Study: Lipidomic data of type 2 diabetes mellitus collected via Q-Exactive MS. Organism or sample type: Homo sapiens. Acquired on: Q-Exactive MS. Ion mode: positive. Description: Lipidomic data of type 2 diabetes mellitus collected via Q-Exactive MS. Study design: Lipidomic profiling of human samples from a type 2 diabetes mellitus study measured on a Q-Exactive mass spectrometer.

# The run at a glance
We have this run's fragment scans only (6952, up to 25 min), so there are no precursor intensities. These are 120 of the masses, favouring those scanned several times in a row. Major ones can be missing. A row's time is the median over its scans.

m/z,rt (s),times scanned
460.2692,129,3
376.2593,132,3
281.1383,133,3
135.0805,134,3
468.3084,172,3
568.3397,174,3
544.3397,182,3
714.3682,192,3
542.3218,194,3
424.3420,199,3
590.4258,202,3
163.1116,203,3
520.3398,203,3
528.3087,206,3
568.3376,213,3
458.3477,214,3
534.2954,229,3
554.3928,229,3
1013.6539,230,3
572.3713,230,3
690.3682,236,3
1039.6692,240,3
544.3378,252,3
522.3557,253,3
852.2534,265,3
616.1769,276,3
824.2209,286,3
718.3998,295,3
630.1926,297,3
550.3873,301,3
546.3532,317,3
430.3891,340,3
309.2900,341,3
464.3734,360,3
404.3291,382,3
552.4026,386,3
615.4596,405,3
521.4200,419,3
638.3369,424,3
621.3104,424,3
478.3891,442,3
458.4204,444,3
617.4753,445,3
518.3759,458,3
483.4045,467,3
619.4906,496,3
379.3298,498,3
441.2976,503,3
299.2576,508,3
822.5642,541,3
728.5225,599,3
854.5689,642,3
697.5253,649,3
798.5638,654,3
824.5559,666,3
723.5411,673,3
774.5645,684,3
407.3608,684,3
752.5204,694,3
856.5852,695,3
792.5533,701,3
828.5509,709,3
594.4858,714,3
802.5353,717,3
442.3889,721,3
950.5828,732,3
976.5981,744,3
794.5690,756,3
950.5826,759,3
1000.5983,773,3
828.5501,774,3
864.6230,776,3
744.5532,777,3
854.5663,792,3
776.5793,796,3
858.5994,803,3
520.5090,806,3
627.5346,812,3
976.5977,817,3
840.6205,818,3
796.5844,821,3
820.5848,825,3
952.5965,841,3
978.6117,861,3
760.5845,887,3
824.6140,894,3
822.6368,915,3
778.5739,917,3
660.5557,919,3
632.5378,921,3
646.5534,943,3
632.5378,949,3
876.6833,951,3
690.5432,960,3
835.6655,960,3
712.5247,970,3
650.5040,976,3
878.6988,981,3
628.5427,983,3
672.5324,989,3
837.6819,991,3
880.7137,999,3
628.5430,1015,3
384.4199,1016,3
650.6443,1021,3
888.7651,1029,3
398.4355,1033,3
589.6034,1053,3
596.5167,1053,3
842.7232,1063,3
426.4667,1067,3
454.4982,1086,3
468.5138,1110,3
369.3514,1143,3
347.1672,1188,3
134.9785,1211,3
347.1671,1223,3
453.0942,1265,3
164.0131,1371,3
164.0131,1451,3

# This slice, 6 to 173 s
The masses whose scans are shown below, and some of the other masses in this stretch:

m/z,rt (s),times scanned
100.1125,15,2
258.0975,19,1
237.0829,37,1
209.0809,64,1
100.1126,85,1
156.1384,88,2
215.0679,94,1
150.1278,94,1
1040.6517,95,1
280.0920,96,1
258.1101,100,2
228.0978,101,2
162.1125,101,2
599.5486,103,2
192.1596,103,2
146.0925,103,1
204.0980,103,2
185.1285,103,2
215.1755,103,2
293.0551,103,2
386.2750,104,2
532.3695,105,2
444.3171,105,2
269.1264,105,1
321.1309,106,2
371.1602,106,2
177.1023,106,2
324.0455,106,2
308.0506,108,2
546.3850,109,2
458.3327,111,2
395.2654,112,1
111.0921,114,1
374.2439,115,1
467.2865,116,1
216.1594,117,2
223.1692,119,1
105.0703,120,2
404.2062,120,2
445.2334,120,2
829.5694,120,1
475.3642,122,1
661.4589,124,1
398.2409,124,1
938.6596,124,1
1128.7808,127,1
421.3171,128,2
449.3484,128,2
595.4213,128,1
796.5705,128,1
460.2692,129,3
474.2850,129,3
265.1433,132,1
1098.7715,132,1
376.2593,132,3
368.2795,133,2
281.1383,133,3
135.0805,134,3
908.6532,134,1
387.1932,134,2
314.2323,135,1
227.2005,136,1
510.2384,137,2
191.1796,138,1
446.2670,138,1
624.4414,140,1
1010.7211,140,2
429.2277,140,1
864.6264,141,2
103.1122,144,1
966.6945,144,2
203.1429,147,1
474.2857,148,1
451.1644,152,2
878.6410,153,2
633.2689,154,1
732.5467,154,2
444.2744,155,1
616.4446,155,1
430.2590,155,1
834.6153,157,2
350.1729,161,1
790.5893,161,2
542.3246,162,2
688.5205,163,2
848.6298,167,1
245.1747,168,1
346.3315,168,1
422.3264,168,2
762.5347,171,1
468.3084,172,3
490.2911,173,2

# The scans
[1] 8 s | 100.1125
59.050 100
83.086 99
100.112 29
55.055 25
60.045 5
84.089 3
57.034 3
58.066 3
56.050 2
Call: Ion formula C6H14N+; adduct and structure open. (p = 0.97).
Peak assignments:
  100.112: C6H14N+ precursor
  83.086: C6H11+ (loss of NH3)
  55.055: C4H7+ (loss of C2H7N)

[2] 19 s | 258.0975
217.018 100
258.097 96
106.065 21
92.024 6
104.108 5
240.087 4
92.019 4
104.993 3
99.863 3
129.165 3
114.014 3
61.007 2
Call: By mass alone: 106.065 C7H8N+, 104.108 C5H14NO+, 92.024 C4H2N3+. No confident formula. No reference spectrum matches.

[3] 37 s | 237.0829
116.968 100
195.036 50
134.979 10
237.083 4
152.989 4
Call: Likely inorganic or metal-containing ion. (p = 0.93)

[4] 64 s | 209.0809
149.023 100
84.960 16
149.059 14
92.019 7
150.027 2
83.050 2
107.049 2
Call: Best ion formula, uncertain: C11H13O4+. This spectrum alone may not be enough to confirm it. (p = 0.83).
Peak assignments:
  149.023: C8H5O3+ (loss of C3H8O)
Ranked candidates for C11H12O4 [M+H]+:
  2-propoxycarbonylbenzoic acid, CCCOC(=O)c1ccccc1C(=O)O, p=0.15
  other, p=0.85

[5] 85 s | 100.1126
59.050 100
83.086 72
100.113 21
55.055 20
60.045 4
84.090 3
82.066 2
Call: Ion formula C6H14N+; adduct and structure open.

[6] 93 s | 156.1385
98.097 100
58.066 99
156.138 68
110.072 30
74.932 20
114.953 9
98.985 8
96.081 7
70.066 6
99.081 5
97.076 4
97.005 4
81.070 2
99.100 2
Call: Tentatively Triacetonamine, CC1(C)CC(=O)CC(C)(C)N1 (C9H17NO, [M+H]+). (p = 0.65).
Peak assignments:
  156.138: C9H18NO+ precursor
  99.081: C6H11O+ (loss of C3H7N)
  98.097: C6H12N+ (loss of C3H6O)
  96.081: C6H10N+ (loss of C3H8O)
  70.066: C4H8N+ (loss of C5H10O)
  58.066: C3H8N+ (loss of C6H10O)
Ranked candidates for C9H17NO [M+H]+:
  Triacetonamine, CC1(C)CC(=O)CC(C)(C)N1, p=0.65
  other, p=0.35

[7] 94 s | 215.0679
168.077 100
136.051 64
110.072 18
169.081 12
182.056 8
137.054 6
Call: By mass alone: 136.051 C6H6N3O+, 110.072 C5H8N3+. Possible markers: 110.072 (histidine immonium). No confident formula. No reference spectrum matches.

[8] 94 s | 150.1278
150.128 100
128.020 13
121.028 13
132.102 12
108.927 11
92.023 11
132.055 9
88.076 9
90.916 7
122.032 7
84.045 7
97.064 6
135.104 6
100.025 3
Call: Best ion formula, uncertain: C10H16N+. This spectrum alone may not be enough to confirm it.

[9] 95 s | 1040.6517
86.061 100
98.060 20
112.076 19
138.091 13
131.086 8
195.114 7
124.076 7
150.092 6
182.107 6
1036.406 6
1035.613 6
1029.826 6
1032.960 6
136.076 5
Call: By mass alone: 150.092 C9H12NO+, 136.076 C8H10NO+, 131.086 C10H11+, 112.076 C6H10NO+, 98.060 C5H8NO+, 86.061 C4H8NO+. No confident formula. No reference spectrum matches.

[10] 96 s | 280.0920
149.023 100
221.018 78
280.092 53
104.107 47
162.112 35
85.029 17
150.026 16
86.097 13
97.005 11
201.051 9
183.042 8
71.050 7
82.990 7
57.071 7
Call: Best ion formula, uncertain: C8H20NNaO6P+. (p = 0.82).
Peak assignments:
  280.092: C8H20NNaO6P+ precursor
  221.018: C5H11NaO6P+ (loss of C3H9N)
  183.042: C5H12O5P+ (loss of C3H8NNaO)
  162.112: C7H16NO3+
  104.107: C5H14NO+
  86.097: C5H12N+
  85.029: C4H5O2+
  71.050: C4H7O+
  57.071: C4H9+

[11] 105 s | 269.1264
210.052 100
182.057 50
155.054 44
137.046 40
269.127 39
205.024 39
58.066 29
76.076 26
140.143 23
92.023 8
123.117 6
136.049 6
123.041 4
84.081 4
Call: Best ion formula, uncertain: C14H18N2NaO2+. This ion alone may not settle the call. (p = 0.76).
Peak assignments:
  269.127: C14H18N2NaO2+ precursor
  210.052: C11H9NNaO2+ (loss of C3H9N)
  182.057: C10H9NNaO+ (loss of C4H9NO)
  123.117: C9H15+
  76.076: C3H10NO+
  58.066: C3H8N+

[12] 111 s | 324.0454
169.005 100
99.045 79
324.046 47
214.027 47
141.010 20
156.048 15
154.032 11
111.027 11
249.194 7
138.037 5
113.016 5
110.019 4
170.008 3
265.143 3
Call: Best ion formula, uncertain: C15H15ClNO3S+. (p = 0.69).
Peak assignments:
  324.046: C15H15ClNO3S+ precursor
  214.027: C9H9ClNO3+
  169.005: C8H6ClO2+
  156.048: C7H10NOS+
  154.032: C7H8NOS+
  141.010: C7H6ClO+
  138.037: C7H8NS+
  113.016: C6H6Cl+
  111.027: C6H7S+
  99.045: C5H7O2+
Ranked candidates for C15H14ClNO3S [M+H]+:
  O=C(O)C(c1ccc(Cl)cc1)[N+]1([O-])CCc2sccc2C1 (in silico), p=0.09
  O=C(O)C(c1ccccc1Cl)[N+]1([O-])CCc2sccc2C1 (in silico), p=0.05
  other, p=0.86

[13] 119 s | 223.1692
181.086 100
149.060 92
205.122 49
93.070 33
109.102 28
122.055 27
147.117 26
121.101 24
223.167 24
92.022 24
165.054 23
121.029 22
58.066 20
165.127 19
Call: Ion C14H23O2+, likely [M+H]+ of C14H22O2; structure open.

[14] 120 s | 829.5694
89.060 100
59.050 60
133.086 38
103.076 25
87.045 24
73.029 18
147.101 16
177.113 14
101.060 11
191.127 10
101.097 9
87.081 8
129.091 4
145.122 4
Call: By mass alone: 133.086 C6H13O3+, 103.076 C5H11O2+, 101.097 C6H13O+, 101.060 C5H9O2+, 89.060 C4H9O2+, 87.081 C5H11O+, 87.045 C4H7O2+, 73.029 C3H5O2+. Possible markers: 133.086 (polyethylene glycol unit), 89.060 (polyethylene glycol unit). No confident formula. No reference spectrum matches.

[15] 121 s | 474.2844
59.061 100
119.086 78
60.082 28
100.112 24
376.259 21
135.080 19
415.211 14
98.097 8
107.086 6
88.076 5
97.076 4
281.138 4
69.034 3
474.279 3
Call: By mass alone: 119.086 C9H11+, 107.086 C8H11+, 100.112 C6H14N+, 98.097 C6H12N+, 60.082 C3H10N+. No confident formula. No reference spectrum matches.

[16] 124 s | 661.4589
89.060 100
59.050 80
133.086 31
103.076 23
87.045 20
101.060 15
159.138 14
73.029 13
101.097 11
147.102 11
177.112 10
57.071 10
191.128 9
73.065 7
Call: By mass alone: 133.086 C6H13O3+, 103.076 C5H11O2+, 101.097 C6H13O+, 101.060 C5H9O2+, 89.060 C4H9O2+, 87.045 C4H7O2+, 73.065 C4H9O+, 73.029 C3H5O2+. Possible markers: 133.086 (polyethylene glycol unit), 89.060 (polyethylene glycol unit). No confident formula. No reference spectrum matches.

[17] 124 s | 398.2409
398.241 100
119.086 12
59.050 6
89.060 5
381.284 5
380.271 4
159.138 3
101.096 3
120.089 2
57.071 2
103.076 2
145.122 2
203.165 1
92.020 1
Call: [M+Na]+ of C21H33N3O3, probably CC(C)(C)C(=O)Nc1cc(NC(=O)C(C)(C)C)cc(NC(=O)C(C)(C)C)c1. (p = 0.70). Likely class: Benzene and substituted derivatives. This ion alone may not settle the call.
Peak assignments:
  398.241: C21H33N3NaO3+ precursor
  203.165: C11H23O3+
  159.138: C9H19O2+
  145.122: C8H17O2+
  119.086: C9H11+
  103.076: C5H11O2+
  101.096: C6H13O+
  59.050: C3H7O+
  57.071: C4H9+ from *C(C)(C)C

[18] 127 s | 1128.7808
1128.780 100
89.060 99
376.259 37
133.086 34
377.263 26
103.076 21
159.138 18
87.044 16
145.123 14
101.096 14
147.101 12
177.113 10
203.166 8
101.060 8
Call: By mass alone: 145.123 C8H17O2+, 133.086 C6H13O3+, 103.076 C5H11O2+, 101.096 C6H13O+, 101.060 C5H9O2+, 89.060 C4H9O2+, 87.044 C4H7O2+. Possible markers: 133.086 (polyethylene glycol unit), 89.060 (polyethylene glycol unit). No confident formula. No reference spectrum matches.

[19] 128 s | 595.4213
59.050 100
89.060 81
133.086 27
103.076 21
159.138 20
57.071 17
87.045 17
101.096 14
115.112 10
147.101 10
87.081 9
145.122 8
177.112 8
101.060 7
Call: By mass alone: 159.138 C9H19O2+, 133.086 C6H13O3+, 115.112 C7H15O+, 103.076 C5H11O2+, 101.096 C6H13O+, 101.060 C5H9O2+, 89.060 C4H9O2+, 87.081 C5H11O+, 87.045 C4H7O2+. Possible markers: 133.086 (polyethylene glycol unit), 89.060 (polyethylene glycol unit). No confident formula. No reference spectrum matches.

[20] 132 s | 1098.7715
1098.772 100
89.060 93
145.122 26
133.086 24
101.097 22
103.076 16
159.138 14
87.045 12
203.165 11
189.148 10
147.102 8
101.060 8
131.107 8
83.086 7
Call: Best ion formula, uncertain: C53H112NO21+. (p = 0.56).
Peak assignments:
  1098.772: C53H112NO21+ precursor
  203.165: C11H23O3+
  189.148: C10H21O3+
  159.138: C9H19O2+
  147.102: C7H15O3+
  145.122: C8H17O2+
  133.086: C6H13O3+
  131.107: C7H15O2+
  103.076: C5H11O2+
  101.097: C6H13O+
  101.060: C5H9O2+
  89.060: C4H9O2+
  87.045: C4H7O2+
  83.086: C6H11+

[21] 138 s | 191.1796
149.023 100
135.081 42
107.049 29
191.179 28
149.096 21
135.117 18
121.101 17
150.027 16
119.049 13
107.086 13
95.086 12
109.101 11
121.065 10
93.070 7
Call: Ion formula C14H23+; adduct and structure open. May be an in-source fragment. Some main peaks are unassigned, so the spectrum may be mixed.

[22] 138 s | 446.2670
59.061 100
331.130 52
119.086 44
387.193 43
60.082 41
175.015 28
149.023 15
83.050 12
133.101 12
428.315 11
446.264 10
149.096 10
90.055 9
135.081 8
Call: By mass alone: 135.081 C9H11O+, 133.101 C10H13+, 119.086 C9H11+, 90.055 C3H8NO2+, 83.050 C5H7O+. No confident formula. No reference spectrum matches.

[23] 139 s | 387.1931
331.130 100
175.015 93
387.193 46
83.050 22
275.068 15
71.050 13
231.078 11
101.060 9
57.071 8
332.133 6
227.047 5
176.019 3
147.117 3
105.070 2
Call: Best ion formula, uncertain: C21H27N2O5+. (p = 0.75).
Peak assignments:
  387.193: C21H27N2O5+ precursor
  331.130: C17H19N2O5+ (loss of C4H8)
  275.068: C13H11N2O5+
  231.078: C12H11N2O3+
  227.047: C12H7N2O3+
  101.060: C5H9O2+
  83.050: C5H7O+
  71.050: C4H7O+
  57.071: C4H9+

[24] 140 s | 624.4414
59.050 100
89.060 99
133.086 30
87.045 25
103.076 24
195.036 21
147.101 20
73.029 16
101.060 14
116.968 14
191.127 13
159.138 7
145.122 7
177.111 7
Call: By mass alone: 103.076 C5H11O2+, 101.060 C5H9O2+, 89.060 C4H9O2+, 87.045 C4H7O2+, 73.029 C3H5O2+. Possible markers: 89.060 (polyethylene glycol unit). No confident formula. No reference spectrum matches.

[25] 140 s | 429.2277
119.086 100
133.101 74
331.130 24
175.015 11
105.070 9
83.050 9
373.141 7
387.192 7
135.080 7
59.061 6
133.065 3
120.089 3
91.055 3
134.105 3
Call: By mass alone: 133.101 C10H13+, 119.086 C9H11+, 105.070 C8H9+, 83.050 C5H7O+, 59.061 C2H7N2+. No confident formula. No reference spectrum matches. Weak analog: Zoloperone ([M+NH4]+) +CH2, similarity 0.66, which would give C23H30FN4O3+.

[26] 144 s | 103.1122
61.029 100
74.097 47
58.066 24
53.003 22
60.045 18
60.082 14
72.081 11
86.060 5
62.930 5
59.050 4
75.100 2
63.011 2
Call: By mass alone: 74.097 C4H12N+, 72.081 C4H10N+. No confident formula. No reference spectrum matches.

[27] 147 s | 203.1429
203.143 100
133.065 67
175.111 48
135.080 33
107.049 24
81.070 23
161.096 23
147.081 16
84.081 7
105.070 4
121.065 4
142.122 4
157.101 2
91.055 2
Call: Neutral losses: C2H4 to 175.111, C3H6 to 161.096, C4H8 to 147.081, C5H8 to 135.080. By mass alone: 147.081 C10H11O+, 135.080 C9H11O+, 121.065 C8H9O+, 107.049 C7H7O+, 105.070 C8H9+, 81.070 C6H9+. No confident formula. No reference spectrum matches.

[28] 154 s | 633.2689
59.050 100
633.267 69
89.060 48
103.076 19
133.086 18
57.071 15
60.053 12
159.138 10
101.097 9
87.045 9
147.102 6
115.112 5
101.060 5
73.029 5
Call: [M+Na]+ of C35H38N4O6; a weak lead is C=CC1=C(C)C(C=c2[nH]c(=Cc3[nH]c(C=C4NC(=O)C(C)=C4CCC(=O)OC)c(CCC(=O)OC)c3C)c(C)c2C=C)=NC1=O or something close to it. (p = 0.51). Likely class: Tetrapyrroles and derivatives. This ion alone may not settle the call.
Peak assignments:
  633.267: C35H38N4NaO6+ precursor
  159.138: C9H19O2+
  147.102: C7H15O3+
  115.112: C7H15O+
  103.076: C5H11O2+
  101.097: C6H13O+
  101.060: C5H9O2+
  87.045: C4H7O2+
  73.029: C3H5O2+
  59.050: C3H7O+
  57.071: C4H9+

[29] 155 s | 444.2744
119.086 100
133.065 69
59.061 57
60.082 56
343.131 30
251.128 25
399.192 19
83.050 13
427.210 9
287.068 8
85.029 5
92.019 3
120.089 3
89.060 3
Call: By mass alone: 119.086 C9H11+, 83.050 C5H7O+. No confident formula. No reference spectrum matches.

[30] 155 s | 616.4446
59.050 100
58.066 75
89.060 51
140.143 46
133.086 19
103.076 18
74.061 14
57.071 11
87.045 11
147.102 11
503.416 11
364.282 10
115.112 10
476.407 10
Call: By mass alone: 147.102 C7H15O3+, 140.143 C9H18N+, 133.086 C6H13O3+, 115.112 C7H15O+, 103.076 C5H11O2+, 89.060 C4H9O2+, 87.045 C4H7O2+, 74.061 C3H8NO+. Possible markers: 133.086 (polyethylene glycol unit), 89.060 (polyethylene glycol unit). No confident formula. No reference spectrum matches.

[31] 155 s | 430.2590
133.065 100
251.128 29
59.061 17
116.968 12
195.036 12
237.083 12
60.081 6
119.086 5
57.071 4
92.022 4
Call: By mass alone: 133.065 C9H9O+, 119.086 C9H11+, 60.081 C3H10N+. No confident formula. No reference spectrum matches.

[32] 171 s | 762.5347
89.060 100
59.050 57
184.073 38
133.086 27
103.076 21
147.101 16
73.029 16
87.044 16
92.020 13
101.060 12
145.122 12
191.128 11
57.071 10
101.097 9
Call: By mass alone: 133.086 C6H13O3+, 103.076 C5H11O2+, 101.097 C6H13O+, 101.060 C5H9O2+, 89.060 C4H9O2+, 87.044 C4H7O2+, 73.029 C3H5O2+. Possible markers: 133.086 (polyethylene glycol unit), 89.060 (polyethylene glycol unit). No confident formula. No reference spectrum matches.

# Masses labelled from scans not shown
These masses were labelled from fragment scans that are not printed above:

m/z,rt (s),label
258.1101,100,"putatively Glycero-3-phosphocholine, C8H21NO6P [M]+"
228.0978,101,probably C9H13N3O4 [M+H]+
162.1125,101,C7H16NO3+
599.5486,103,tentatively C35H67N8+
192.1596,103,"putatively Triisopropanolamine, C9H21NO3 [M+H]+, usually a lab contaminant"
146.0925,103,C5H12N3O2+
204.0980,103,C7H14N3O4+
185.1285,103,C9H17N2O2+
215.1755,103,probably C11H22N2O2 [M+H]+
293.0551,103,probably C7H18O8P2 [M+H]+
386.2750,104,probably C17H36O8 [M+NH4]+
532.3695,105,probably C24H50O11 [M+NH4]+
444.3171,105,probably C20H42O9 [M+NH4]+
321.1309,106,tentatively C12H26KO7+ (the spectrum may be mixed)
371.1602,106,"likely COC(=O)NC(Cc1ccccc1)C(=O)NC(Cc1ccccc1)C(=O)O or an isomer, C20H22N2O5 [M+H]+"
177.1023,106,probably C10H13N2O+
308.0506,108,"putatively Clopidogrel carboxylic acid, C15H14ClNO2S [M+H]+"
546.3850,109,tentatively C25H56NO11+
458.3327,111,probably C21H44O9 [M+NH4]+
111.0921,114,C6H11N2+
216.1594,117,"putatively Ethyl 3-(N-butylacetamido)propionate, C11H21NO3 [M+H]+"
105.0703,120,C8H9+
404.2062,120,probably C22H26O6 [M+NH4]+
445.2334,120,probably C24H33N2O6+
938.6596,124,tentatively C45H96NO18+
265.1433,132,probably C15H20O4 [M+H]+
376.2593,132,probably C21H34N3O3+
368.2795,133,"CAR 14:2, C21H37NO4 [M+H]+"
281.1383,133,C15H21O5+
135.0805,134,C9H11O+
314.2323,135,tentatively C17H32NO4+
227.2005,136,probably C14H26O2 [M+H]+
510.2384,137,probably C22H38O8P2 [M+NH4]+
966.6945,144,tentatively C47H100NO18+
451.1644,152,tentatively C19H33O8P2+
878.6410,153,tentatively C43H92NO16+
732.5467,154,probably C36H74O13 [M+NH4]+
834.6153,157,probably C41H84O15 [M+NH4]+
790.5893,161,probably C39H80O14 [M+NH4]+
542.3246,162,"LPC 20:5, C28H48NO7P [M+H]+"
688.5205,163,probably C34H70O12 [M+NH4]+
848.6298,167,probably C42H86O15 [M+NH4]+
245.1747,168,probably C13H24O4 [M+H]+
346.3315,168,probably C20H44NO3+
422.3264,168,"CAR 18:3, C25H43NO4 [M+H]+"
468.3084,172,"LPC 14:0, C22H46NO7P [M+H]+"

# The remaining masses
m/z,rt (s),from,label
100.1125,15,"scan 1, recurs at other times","C6H14N+ (perhaps background, or a peak's tail)"
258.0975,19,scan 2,no label
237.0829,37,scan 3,probably an inorganic or metal-containing ion
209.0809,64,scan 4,tentatively C11H13O4+
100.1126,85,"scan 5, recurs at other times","probably C6H14N+ (perhaps background, or a peak's tail)"
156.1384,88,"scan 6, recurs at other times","tentatively Triacetonamine, C9H17NO [M+H]+, usually a lab contaminant (perhaps background, or a peak's tail)"
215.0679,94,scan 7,no label
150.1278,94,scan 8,tentatively C10H16N+
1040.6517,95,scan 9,no label
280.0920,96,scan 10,tentatively C8H20NNaO6P+
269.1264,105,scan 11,tentatively C14H18N2NaO2+
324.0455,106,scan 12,tentatively C15H15ClNO3S+
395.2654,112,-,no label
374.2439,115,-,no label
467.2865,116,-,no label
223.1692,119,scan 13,probably C14H22O2 [M+H]+
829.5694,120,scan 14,no label
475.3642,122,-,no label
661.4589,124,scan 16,no label
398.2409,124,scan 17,"likely CC(C)(C)C(=O)Nc1cc(NC(=O)C(C)(C)C)cc(NC(=O)C(C)(C)C)c1, C21H33N3O3 [M+Na]+, usually a lab contaminant"
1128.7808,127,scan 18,no label
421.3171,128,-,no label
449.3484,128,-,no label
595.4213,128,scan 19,no label
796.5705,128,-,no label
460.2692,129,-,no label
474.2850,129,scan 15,no label
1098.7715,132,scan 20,tentatively C53H112NO21+
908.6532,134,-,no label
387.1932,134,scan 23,tentatively C21H27N2O5+
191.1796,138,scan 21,probably C14H23+ (the spectrum may be mixed)
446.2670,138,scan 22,no label
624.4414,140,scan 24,no label
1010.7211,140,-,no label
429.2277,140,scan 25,no label
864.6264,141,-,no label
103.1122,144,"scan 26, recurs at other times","no label (perhaps background, or a peak's tail)"
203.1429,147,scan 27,no label
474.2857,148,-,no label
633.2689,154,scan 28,"tentatively C=CC1=C(C)C(C=c2[nH]c(=Cc3[nH]c(C=C4NC(=O)C(C)=C4CCC(=O)OC)c(CCC(=O)OC)c3C)c(C)c2C=C)=NC1=O or an isomer, C35H38N4O6 [M+Na]+"
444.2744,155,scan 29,no label
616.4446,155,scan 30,no label
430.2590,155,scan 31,no label
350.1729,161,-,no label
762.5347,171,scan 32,no label
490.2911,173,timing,probably [M+Na]+ of the molecule that gives 468.3084 (LPC 14:0)

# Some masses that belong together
- At 172 s, 2 masses probably come from one molecule, LPC 14:0 (C22H46NO7P): 468.3084 [M+H]+ and 490.2911 [M+Na]+.